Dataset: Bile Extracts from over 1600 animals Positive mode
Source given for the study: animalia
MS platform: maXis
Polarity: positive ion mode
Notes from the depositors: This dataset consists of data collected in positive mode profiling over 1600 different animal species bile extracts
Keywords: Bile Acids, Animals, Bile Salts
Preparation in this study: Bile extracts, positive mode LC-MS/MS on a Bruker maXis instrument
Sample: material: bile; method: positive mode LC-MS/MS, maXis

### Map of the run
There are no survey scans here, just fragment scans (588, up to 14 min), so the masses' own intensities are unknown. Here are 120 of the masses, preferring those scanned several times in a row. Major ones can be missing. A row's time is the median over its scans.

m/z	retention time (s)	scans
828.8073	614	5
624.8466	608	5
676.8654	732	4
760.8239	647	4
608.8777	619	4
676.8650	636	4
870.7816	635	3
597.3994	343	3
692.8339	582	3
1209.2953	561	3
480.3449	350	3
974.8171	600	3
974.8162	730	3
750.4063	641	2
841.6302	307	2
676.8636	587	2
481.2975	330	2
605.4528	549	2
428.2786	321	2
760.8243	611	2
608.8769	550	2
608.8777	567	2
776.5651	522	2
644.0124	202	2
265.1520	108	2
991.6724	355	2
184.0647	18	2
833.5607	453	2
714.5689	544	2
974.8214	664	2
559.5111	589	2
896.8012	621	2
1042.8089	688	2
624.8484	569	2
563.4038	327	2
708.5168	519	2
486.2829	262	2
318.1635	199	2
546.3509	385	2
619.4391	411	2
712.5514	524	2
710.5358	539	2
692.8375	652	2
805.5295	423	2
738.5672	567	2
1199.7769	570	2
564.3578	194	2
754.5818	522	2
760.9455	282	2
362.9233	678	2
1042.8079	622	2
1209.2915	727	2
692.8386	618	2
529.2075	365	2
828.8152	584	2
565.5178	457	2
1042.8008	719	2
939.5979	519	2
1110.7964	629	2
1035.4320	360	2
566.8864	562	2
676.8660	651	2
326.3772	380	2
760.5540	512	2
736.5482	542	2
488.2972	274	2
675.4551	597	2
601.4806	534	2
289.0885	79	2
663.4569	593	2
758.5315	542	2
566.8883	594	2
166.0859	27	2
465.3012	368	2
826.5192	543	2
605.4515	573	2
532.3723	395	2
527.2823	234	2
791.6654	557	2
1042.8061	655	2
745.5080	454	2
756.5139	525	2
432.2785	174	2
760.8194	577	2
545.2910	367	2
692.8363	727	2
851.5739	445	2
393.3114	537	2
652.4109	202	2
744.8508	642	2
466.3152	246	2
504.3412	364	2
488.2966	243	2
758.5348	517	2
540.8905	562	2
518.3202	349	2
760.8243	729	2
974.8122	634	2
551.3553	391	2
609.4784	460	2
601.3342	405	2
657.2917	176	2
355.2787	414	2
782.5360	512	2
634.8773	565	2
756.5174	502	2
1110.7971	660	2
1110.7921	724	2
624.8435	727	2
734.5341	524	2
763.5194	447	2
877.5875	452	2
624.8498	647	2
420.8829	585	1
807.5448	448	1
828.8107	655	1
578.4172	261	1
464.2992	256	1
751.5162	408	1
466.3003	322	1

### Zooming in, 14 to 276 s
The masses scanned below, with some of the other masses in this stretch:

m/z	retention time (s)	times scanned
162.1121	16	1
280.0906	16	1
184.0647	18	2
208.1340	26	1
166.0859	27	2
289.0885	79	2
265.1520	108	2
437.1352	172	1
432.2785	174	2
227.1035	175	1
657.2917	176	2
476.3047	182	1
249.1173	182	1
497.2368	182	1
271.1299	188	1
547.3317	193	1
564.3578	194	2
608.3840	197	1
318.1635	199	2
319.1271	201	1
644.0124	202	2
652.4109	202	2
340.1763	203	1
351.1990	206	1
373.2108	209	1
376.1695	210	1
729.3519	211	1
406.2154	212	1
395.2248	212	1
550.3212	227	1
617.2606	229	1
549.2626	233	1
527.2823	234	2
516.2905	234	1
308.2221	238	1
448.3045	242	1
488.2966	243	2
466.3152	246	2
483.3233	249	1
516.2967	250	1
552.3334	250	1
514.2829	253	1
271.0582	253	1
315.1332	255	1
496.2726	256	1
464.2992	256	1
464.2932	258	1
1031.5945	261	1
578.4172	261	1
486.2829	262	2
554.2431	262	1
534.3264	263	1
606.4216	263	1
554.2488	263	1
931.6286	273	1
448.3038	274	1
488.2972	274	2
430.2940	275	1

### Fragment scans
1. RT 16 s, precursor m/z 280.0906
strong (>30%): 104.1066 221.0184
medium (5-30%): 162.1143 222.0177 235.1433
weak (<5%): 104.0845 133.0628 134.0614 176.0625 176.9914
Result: [M+Na]+ of C8H20NO6P; best candidate, uncertain: Glycero-3-phosphocholine, C[N+](C)(C)CCOP(=O)([O-])OCC(O)CO. Class: Glycerophospholipids. A better scan would help confirm this.
Peak assignments:
- 104.1066 C5H14NO+
- 221.0184 C5H11NaO6P+ loss of C3H9N
Ranked candidates for C8H20NO6P [M+Na]+:
- Glycero-3-phosphocholine, C[N+](C)(C)CCOP(=O)([O-])OCC(O)CO: 53%
- beta-glycerylphosphocholine, C[N+](C)(C)CCOP(=O)([O-])OC(CO)CO: 13%
- other: 34%

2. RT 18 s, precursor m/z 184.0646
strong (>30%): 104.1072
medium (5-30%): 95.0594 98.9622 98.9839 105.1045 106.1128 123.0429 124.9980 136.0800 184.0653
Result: Likely formula C5H13NO4S ([M+H]+, ion C5H14NO4S+). Class: Organic sulfuric acids and derivatives. A better scan would help confirm this.
Peak assignments:
- 104.1072 C5H14NO+ loss of SO3
- 184.0653 precursor
Ranked candidates for C5H13NO4S [M+H]+:
- choline sulfate, C[N+](C)(C)CCOS(=O)(=O)[O-]: 31%
- other: 69%

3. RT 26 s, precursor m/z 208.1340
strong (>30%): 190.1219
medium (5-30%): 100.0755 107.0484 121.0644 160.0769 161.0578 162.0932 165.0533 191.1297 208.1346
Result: Ion formula probably C12H18NO2+.
Peak assignments:
- 100.0755 C5H10NO+
- 107.0484 C7H7O+
- 121.0644 C8H9O+ loss of C4H9NO
- 190.1219 C12H16NO+ loss of H2O
- 208.1346 precursor

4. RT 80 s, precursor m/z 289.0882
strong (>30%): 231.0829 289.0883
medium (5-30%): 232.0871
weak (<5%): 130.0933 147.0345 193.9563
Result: Ion formula probably C10H18NaO8+. A better scan would help confirm this.
Peak assignments:
- 231.0829 C8H16NaO6+ loss of C2H2O2
- 289.0883 precursor

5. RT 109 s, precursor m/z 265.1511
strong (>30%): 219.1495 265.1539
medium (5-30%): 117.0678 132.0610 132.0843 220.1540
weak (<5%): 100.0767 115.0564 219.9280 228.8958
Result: Likely formula C14H20N2O3 ([M+H]+, ion C14H21N2O3+). A better scan would help confirm this.
Peak assignments:
- 100.0767 C5H10NO+
- 219.1495 C13H19N2O+ loss of CH2O2
- 265.1539 precursor
Ranked candidates for C14H20N2O3 [M+H]+:
- 2-(butylcarbamoylamino)-3-phenylpropanoic acid, CCCCNC(=O)NC(Cc1ccccc1)C(=O)O: 17%
- 2-(butan-2-ylcarbamoylamino)-3-phenylpropanoic acid, CCC(C)NC(=O)NC(Cc1ccccc1)C(=O)O: 3%
- other: 80%

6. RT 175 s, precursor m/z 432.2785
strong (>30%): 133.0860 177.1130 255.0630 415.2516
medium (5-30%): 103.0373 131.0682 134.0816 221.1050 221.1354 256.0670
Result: Likely Nonaethylene glycol, OCCOCCOCCOCCOCCOCCOCCOCCOCCO (C18H38O10, [M+NH4]+). Class: Organooxygen compounds. A better scan would help confirm this.
Peak assignments:
- 103.0373 C4H7O3+
- 133.0860 C6H13O3+ from *CCOCCOCCO
- 177.1130 C8H17O4+ from *CCOCCOCCOCCO
- 415.2516 C18H39O10+ loss of NH3
Ranked candidates for C18H38O10 [M+NH4]+:
- Nonaethylene glycol, OCCOCCOCCOCCOCCOCCOCCOCCOCCO: 86%
- other: 14%

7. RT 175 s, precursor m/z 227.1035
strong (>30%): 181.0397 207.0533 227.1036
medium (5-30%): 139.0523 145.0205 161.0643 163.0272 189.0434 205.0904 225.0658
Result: Ion formula probably C15H15O2+. A better scan would help confirm this. Some main peaks are unassigned, so the spectrum may be mixed.

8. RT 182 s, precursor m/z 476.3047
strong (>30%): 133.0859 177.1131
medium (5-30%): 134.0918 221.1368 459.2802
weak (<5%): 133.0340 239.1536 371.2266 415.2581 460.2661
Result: Likely decaethylene glycol, OCCOCCOCCOCCOCCOCCOCCOCCOCCOCCO (C20H42O11, [M+NH4]+). Class: Organooxygen compounds.
Peak assignments:
- 133.0859 C6H13O3+ from *CCOCCOCCO
- 177.1131 C8H17O4+ from *CCOCCOCCOCCO
- 221.1368 C10H21O5+ from *CCOCCOCCOCCOCCO
- 459.2802 C20H43O11+ loss of NH3
Ranked candidates for C20H42O11 [M+NH4]+:
- decaethylene glycol, OCCOCCOCCOCCOCCOCCOCCOCCOCCOCCO: 84%
- other: 16%

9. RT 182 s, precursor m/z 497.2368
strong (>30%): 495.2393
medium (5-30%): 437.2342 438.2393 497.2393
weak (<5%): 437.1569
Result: Comes out with scan 8, and the two masses fit one molecule, C20H42O11, as [M+NH4]+ there and [M+K]+ here. That would make the ion C20H42KO11+.

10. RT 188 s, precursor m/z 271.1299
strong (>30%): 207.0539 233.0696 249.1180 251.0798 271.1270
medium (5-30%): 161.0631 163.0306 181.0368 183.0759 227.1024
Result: Probably not a sample metabolite as such: calcium adduct ion, CaC9H24N2O3Na+.

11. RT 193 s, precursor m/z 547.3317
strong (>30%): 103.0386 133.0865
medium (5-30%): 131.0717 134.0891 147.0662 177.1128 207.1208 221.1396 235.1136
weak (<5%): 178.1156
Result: Likely dodecaethylene glycol, OCCOCCOCCOCCOCCOCCOCCOCCOCCOCCOCCOCCO (C24H50O13, [M+H]+). Class: Organooxygen compounds.
Peak assignments:
- 103.0386 C4H7O3+
- 133.0865 C6H13O3+ from *CCOCCOCCO
- 147.0662 C6H11O4+
- 177.1128 C8H17O4+ from *CCOCCOCCOCCO
- 207.1208 C9H19O5+ from *COCCOCCOCCOCCO
- 221.1396 C10H21O5+ from *CCOCCOCCOCCOCCO
Ranked candidates for C24H50O13 [M+H]+:
- dodecaethylene glycol, OCCOCCOCCOCCOCCOCCOCCOCCOCCOCCOCCOCCO: 81%
- other: 19%

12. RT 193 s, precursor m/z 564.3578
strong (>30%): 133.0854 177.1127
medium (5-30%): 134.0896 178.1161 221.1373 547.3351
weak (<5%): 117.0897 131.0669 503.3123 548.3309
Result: Appears at about the same time as scan 11, and together they fit one molecule, C24H50O13, as [M+H]+ there and [M+NH4]+ here. Likely dodecaethylene glycol, OCCOCCOCCOCCOCCOCCOCCOCCOCCOCCOCCOCCO (C24H50O13, [M+NH4]+). Class: Organooxygen compounds.
Peak assignments:
- 117.0897 C6H13O2+
- 133.0854 C6H13O3+ from *CCOCCOCCO
- 177.1127 C8H17O4+ from *CCOCCOCCOCCO
- 221.1373 C10H21O5+ from *CCOCCOCCOCCOCCO
- 547.3351 C24H51O13+ loss of NH3
Ranked candidates for C24H50O13 [M+NH4]+:
- dodecaethylene glycol, OCCOCCOCCOCCOCCOCCOCCOCCOCCOCCOCCOCCO: 89%
- other: 11%

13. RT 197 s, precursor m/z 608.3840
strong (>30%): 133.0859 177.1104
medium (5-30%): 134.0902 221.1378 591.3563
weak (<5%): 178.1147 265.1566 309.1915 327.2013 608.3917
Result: Likely HO-PEG13-OH, OCCOCCOCCOCCOCCOCCOCCOCCOCCOCCOCCOCCOCCO (C26H54O14, [M+NH4]+). Class: Organooxygen compounds.
Peak assignments:
- 133.0859 C6H13O3+ from *CCOCCOCCO
- 177.1104 C8H17O4+ from *CCOCCOCCOCCO
- 221.1378 C10H21O5+ from *CCOCCOCCOCCOCCO
- 265.1566 C19H21O+
- 591.3563 C26H55O14+ loss of NH3
Ranked candidates for C26H54O14 [M+NH4]+:
- HO-PEG13-OH, OCCOCCOCCOCCOCCOCCOCCOCCOCCOCCOCCOCCOCCO: 89%
- other: 11%

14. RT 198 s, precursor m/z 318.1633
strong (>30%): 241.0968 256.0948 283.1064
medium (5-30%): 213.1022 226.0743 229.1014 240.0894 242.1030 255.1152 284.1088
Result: Probably not a sample metabolite as such: calcium adduct ion, CaC13H30N2O2S+.

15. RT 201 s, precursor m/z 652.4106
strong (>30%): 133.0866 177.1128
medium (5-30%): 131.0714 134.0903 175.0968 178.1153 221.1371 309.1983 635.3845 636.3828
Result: [M+NH4]+ of C28H58O15; best candidate, uncertain: HO-PEG14-OH, OCCOCCOCCOCCOCCOCCOCCOCCOCCOCCOCCOCCOCCOCCO. Class: Organooxygen compounds.
Peak assignments:
- 131.0714 C6H11O3+
- 133.0866 C6H13O3+
- 175.0968 C8H15O4+
- 177.1128 C8H17O4+
- 221.1371 C10H21O5+
- 635.3845 C28H59O15+ loss of NH3
- 636.3828 C27H58NO15+ loss of CH4
Ranked candidates for C28H58O15 [M+NH4]+:
- HO-PEG14-OH, OCCOCCOCCOCCOCCOCCOCCOCCOCCOCCOCCOCCOCCOCCO: 51%
- other: 49%

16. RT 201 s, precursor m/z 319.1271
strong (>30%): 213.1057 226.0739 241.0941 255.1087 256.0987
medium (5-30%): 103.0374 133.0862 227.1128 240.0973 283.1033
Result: Ion formula probably C16H19N2O5+. This ion alone may not settle the call.
Peak assignments:
- 103.0374 C4H7O3+
- 133.0862 C6H13O3+
- 256.0987 C15H14NO3+ loss of CH5NO2

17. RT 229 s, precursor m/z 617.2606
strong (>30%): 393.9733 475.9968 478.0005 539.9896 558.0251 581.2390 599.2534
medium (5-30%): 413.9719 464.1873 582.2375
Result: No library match. No confident formula. Neutral losses: H2O to 599.2534, 2 H2O to 581.2390.

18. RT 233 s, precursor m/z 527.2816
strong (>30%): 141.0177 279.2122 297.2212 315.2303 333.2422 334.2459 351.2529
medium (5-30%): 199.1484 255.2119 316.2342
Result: Ion formula probably C27H43O10+.
Peak assignments:
- 141.0177 C6H5O4+
- 199.1484 C15H19+
- 255.2119 C19H27+
- 279.2122 C21H27+
- 297.2212 C21H29O+
- 315.2303 C21H31O2+
- 333.2422 C21H33O3+
- 351.2529 C21H35O4+

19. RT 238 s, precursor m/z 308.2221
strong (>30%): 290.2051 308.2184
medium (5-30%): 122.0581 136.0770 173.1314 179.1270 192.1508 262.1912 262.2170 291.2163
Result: Composition C18H30NO3+; not identified further. A better scan would help confirm this.

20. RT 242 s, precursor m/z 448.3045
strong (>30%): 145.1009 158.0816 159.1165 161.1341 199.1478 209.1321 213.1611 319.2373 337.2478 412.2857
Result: Composition C26H42NO5+; not identified further. Class: Steroids and steroid derivatives.
Peak assignments:
- 145.1009 C11H13+
- 158.0816 C7H12NO3+
- 159.1165 C12H15+
- 199.1478 C15H19+
- 209.1321 C16H17+
- 412.2857 C26H38NO3+ loss of 2 H2O

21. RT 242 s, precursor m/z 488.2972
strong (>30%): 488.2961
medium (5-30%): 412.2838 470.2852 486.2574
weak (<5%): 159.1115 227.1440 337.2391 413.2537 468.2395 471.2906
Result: Ion formula probably C26H43NNaO6+.
Peak assignments:
- 227.1440 C16H19O+
- 470.2852 C26H41NNaO5+ loss of H2O
- 488.2961 precursor

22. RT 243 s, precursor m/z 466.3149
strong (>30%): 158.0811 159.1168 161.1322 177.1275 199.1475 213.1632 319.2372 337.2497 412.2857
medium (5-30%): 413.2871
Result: Likely glycocholic acid, CC(CCC(=O)NCC(=O)O)C1CCC2C3C(O)CC4CC(O)CCC4(C)C3CC(O)C12C (C26H43NO6, [M+H]+). Class: Steroids and steroid derivatives.
Peak assignments:
- 158.0811 C7H12NO3+ from *C(C)CCC(=O)NCC(=O)O
- 159.1168 C12H15+
- 161.1322 C12H17+
- 177.1275 C12H17O+
- 199.1475 C15H19+
- 213.1632 C16H21+
- 337.2497 C24H33O+
- 412.2857 C26H38NO3+ loss of 3 H2O
Ranked candidates for C26H43NO6 [M+H]+:
- glycocholic acid, CC(CCC(=O)NCC(=O)O)C1CCC2C3C(O)CC4CC(O)CCC4(C)C3CC(O)C12C: 84%
- other: 16%

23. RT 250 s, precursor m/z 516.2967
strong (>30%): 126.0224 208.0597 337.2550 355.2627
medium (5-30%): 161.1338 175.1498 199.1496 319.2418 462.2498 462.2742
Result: Tentative: taurohyocholic acid (C26H45NO7S, [M+H]+), CC(CCC(=O)NCCS(=O)(=O)O)C1CCC2C3C(O)C(O)C4CC(O)CCC4(C)C3CCC12C, or a close isomer. Class: Steroids and steroid derivatives.
Peak assignments:
- 126.0224 C2H8NO3S+
- 175.1498 C10H23S+
- 208.0597 C10H10NO4+

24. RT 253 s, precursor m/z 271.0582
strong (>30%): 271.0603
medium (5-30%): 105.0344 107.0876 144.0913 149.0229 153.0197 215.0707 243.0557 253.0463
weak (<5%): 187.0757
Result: Composition C15H11O5+; not identified further.

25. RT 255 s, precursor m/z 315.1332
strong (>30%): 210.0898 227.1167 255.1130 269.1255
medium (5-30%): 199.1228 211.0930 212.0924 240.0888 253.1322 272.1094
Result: Likely formula C17H18N2O4 ([M+H]+, ion C17H19N2O4+).
Peak assignments:
- 199.1228 C13H15N2+
- 210.0898 C14H12NO+
- 212.0924 C10H14NO4+
- 227.1167 C14H15N2O+ loss of C3H4O3
- 253.1322 C16H17N2O+ loss of CH2O3
- 255.1130 C15H15N2O2+ loss of C2H4O2
- 269.1255 C16H17N2O2+ loss of CH2O2
Ranked candidates for C17H18N2O4 [M+H]+:
- C=CC1=C(C)C(=O)NC1=Cc1[nH]c(C=O)c(CCC(=O)O)c1C: 10%
- C=CC1=C(C)C(=Cc2[nH]c(C=O)c(CCC(=O)O)c2C)NC1=O: 5%
- other: 85%

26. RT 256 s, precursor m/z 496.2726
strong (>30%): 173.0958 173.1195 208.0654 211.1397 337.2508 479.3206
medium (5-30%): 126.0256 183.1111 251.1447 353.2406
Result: Composition C26H42NO6S+; not identified further. Class: Steroids and steroid derivatives. A better scan would help confirm this.
Peak assignments:
- 173.0958 C12H13O+
- 208.0654 C7H14NO4S+
- 337.2508 C24H33O+

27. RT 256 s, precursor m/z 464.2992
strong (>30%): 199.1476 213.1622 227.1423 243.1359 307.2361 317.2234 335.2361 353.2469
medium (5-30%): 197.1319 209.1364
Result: Likely formula C26H41NO6 ([M+H]+, ion C26H42NO6+). Class: Steroids and steroid derivatives. A better scan would help confirm this.
Peak assignments:
- 197.1319 C15H17+
- 199.1476 C15H19+
- 209.1364 C9H21O5+
- 213.1622 C16H21+
- 227.1423 C16H19O+
- 243.1359 C16H19O2+
- 317.2234 C24H29+
- 335.2361 C24H31O+
- 353.2469 C24H33O2+
Ranked candidates for C26H41NO6 [M+H]+:
- 7-oxo-glycodeoxycholate, CC(CCC(=O)NCC(=O)O)C1CCC2C3C(=O)CC4CC(O)CCC4(C)C3CC(O)C12C: 44%
- other: 56%

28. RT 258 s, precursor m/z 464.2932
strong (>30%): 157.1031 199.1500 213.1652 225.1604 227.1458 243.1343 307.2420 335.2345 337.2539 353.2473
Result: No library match. Ranked ion formulas (unconfirmed): C25H42N3O3S+ 0.14.

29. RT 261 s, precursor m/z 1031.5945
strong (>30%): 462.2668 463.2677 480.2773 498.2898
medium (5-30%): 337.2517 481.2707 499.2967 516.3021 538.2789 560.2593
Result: Composition C52H91N2O14S2+; not identified further. A better scan would help confirm this.

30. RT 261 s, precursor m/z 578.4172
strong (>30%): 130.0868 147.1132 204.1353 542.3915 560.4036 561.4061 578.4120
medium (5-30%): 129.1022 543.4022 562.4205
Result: Likely formula C32H55N3O6 ([M+H]+, ion C32H56N3O6+). Class: Steroids and steroid derivatives.
Peak assignments:
- 129.1022 C6H13N2O+
- 130.0868 C6H12NO2+
- 147.1132 C6H15N2O2+
- 542.3915 C32H52N3O4+ loss of 2 H2O
- 560.4036 C32H54N3O5+ loss of H2O
- 578.4120 precursor
Ranked candidates for C32H55N3O6 [M+H]+:
- CC(CCC(=O)NCC(=O)NC(CCCCN)C(=O)O)C1CCC2C3CCC4CC(O)CCC4(C)C3CC(O)C12C: 20%
- CC(CCC(=O)NCC(=O)NC(CCCCN)C(=O)O)C1CCC2C3CC(O)C4CC(O)CCC4(C)C3CCC12C (in silico): 7%
- CC(CCC(=O)NCC(=O)NC(CCCCN)C(=O)O)C1CCC2C3C(O)CC4CC(O)CCC4(C)C3CCC12C (in silico): 5%
- other: 68%

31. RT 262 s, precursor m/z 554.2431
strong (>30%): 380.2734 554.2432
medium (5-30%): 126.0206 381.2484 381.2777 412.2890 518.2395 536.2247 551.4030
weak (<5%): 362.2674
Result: Ion formula probably C29H36N3O8+. A better scan would help confirm this.

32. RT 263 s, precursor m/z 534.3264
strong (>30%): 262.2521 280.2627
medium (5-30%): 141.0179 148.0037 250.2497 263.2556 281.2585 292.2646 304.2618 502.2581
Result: Ion formula probably C26H49N2O7S+. The selected precursor is its M+1 isotope peak.

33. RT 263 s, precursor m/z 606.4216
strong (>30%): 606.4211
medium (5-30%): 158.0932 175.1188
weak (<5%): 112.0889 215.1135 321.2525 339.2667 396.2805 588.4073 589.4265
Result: Likely formula C32H55N5O6 ([M+H]+, ion C32H56N5O6+). Class: Steroids and steroid derivatives.
Peak assignments:
- 175.1188 C6H15N4O2+
- 215.1135 C8H15N4O3+
- 321.2525 C19H33N2O2+
- 396.2805 C16H38N5O6+
- 588.4073 C32H54N5O5+ loss of H2O
- 606.4211 precursor
Ranked candidates for C32H55N5O6 [M+H]+:
- CC(CCC(=O)NCC(=O)NC(CCCNC(=N)N)C(=O)O)C1CCC2C3CCC4CC(O)CCC4(C)C3CC(O)C12C (in silico): 7%
- CC(CCC(=O)NCC(=O)NC(CCCNC(=N)N)C(=O)O)C1CCC2C3C(O)CC4CC(O)CCC4(C)C3CCC12C (in silico): 4%
- CC(CCC(=O)NCC(=O)NC(CCCNC(=N)N)C(=O)O)C1CCC2C3CC(O)C4CC(O)CCC4(C)C3CCC12C (in silico): 3%
- other: 86%

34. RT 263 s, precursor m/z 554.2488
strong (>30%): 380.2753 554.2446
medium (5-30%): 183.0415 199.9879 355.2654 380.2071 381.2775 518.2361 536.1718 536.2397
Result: Ion formula probably C29H36N3O8+. A better scan would help confirm this.

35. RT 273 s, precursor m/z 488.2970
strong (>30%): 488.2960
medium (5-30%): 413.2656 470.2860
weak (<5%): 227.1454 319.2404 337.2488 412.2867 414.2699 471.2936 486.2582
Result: [M+Na]+ of C26H43NO6; best candidate, uncertain: glycocholic acid, CC(CCC(=O)NCC(=O)O)C1CCC2C3C(O)CC4CC(O)CCC4(C)C3CC(O)C12C. Class: Steroids and steroid derivatives.
Peak assignments:
- 412.2867 C26H38NO3+
- 413.2656 C24H38NaO4+ loss of C2H5NO2
- 470.2860 C26H41NNaO5+ loss of H2O
- 488.2960 precursor
Ranked candidates for C26H43NO6 [M+Na]+:
- glycocholic acid, CC(CCC(=O)NCC(=O)O)C1CCC2C3C(O)CC4CC(O)CCC4(C)C3CC(O)C12C: 62%
- CC(CCC(=O)NCC(=O)O)C1CCC2C3(O)CCC4CC(O)CCC4(C)C3CC(O)C12C: 4%
- other: 34%

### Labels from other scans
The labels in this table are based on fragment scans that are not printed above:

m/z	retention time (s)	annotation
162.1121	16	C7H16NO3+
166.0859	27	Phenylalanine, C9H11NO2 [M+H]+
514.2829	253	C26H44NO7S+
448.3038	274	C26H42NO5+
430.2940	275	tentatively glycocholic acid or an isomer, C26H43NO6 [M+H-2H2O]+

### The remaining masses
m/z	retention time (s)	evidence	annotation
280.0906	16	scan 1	tentatively Glycero-3-phosphocholine, C8H20NO6P [M+Na]+
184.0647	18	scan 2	probably C5H13NO4S [M+H]+
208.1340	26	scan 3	tentatively C12H18NO2+
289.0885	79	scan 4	tentatively C10H18NaO8+
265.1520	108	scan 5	probably C14H20N2O3 [M+H]+
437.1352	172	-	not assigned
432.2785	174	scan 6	likely Nonaethylene glycol, C18H38O10 [M+NH4]+, usually a lab contaminant
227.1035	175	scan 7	tentatively C15H15O2+ (the spectrum may be mixed)
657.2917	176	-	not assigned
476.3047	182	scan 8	likely decaethylene glycol, C20H42O11 [M+NH4]+, usually a lab contaminant
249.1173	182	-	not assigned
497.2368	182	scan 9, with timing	probably [M+K]+ of the molecule that gives 476.3047 (likely decaethylene glycol), usually a lab contaminant
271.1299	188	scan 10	probably a calcium adduct ion
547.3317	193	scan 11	likely dodecaethylene glycol, C24H50O13 [M+H]+, usually a lab contaminant
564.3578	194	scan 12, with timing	probably [M+NH4]+ of the molecule that gives 547.3317 (likely dodecaethylene glycol), usually a lab contaminant
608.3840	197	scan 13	likely HO-PEG13-OH, C26H54O14 [M+NH4]+, usually a lab contaminant
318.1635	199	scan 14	probably a calcium adduct ion
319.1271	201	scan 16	tentatively C16H19N2O5+
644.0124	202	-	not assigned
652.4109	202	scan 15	tentatively HO-PEG14-OH, C28H58O15 [M+NH4]+, usually a lab contaminant
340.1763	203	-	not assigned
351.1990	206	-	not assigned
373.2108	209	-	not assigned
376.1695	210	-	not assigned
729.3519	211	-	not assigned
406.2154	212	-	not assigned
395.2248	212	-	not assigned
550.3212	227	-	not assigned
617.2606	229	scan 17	not assigned
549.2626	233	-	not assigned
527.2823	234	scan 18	tentatively C27H43O10+
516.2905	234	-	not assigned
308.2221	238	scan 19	probably C18H30NO3+
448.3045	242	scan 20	C26H42NO5+
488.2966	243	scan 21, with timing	probably [M+Na]+ of the molecule that gives 466.3152 (likely glycocholic acid)
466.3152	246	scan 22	likely glycocholic acid, C26H43NO6 [M+H]+
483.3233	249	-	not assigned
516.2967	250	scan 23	tentatively taurohyocholic acid or an isomer, C26H45NO7S [M+H]+
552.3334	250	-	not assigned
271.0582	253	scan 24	probably C15H11O5+
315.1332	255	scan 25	probably C17H18N2O4 [M+H]+
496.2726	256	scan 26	probably C26H42NO6S+
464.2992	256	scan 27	probably C26H41NO6 [M+H]+
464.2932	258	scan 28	not assigned
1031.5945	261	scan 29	probably C52H91N2O14S2+
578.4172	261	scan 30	probably C32H55N3O6 [M+H]+
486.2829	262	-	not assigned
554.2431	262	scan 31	tentatively C29H36N3O8+
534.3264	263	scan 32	perhaps an isotope peak of C26H49N2O7S+
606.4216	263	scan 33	probably C32H55N5O6 [M+H]+
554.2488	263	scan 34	tentatively C29H36N3O8+
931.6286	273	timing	probably [2M+H]+ of the molecule that gives 488.2972 (tentatively glycocholic acid)
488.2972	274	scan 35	tentatively glycocholic acid, C26H43NO6 [M+Na]+

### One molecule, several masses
- At 182 s, 2 masses probably come from one molecule, likely decaethylene glycol (C20H42O11), usually a lab contaminant: 476.3047 [M+NH4]+ and 497.2368 [M+K]+.
- At 193 s, 2 masses probably come from one molecule, likely dodecaethylene glycol (C24H50O13), usually a lab contaminant: 547.3317 [M+H]+ and 564.3578 [M+NH4]+.
- At 246 s, 2 masses probably come from one molecule, likely glycocholic acid (C26H43NO6): 466.3152 [M+H]+ and 488.2966 [M+Na]+.
- At 274 s, 2 masses probably come from one molecule, tentatively glycocholic acid (C26H43NO6): 488.2972 [M+Na]+ and 931.6286 [2M+H]+.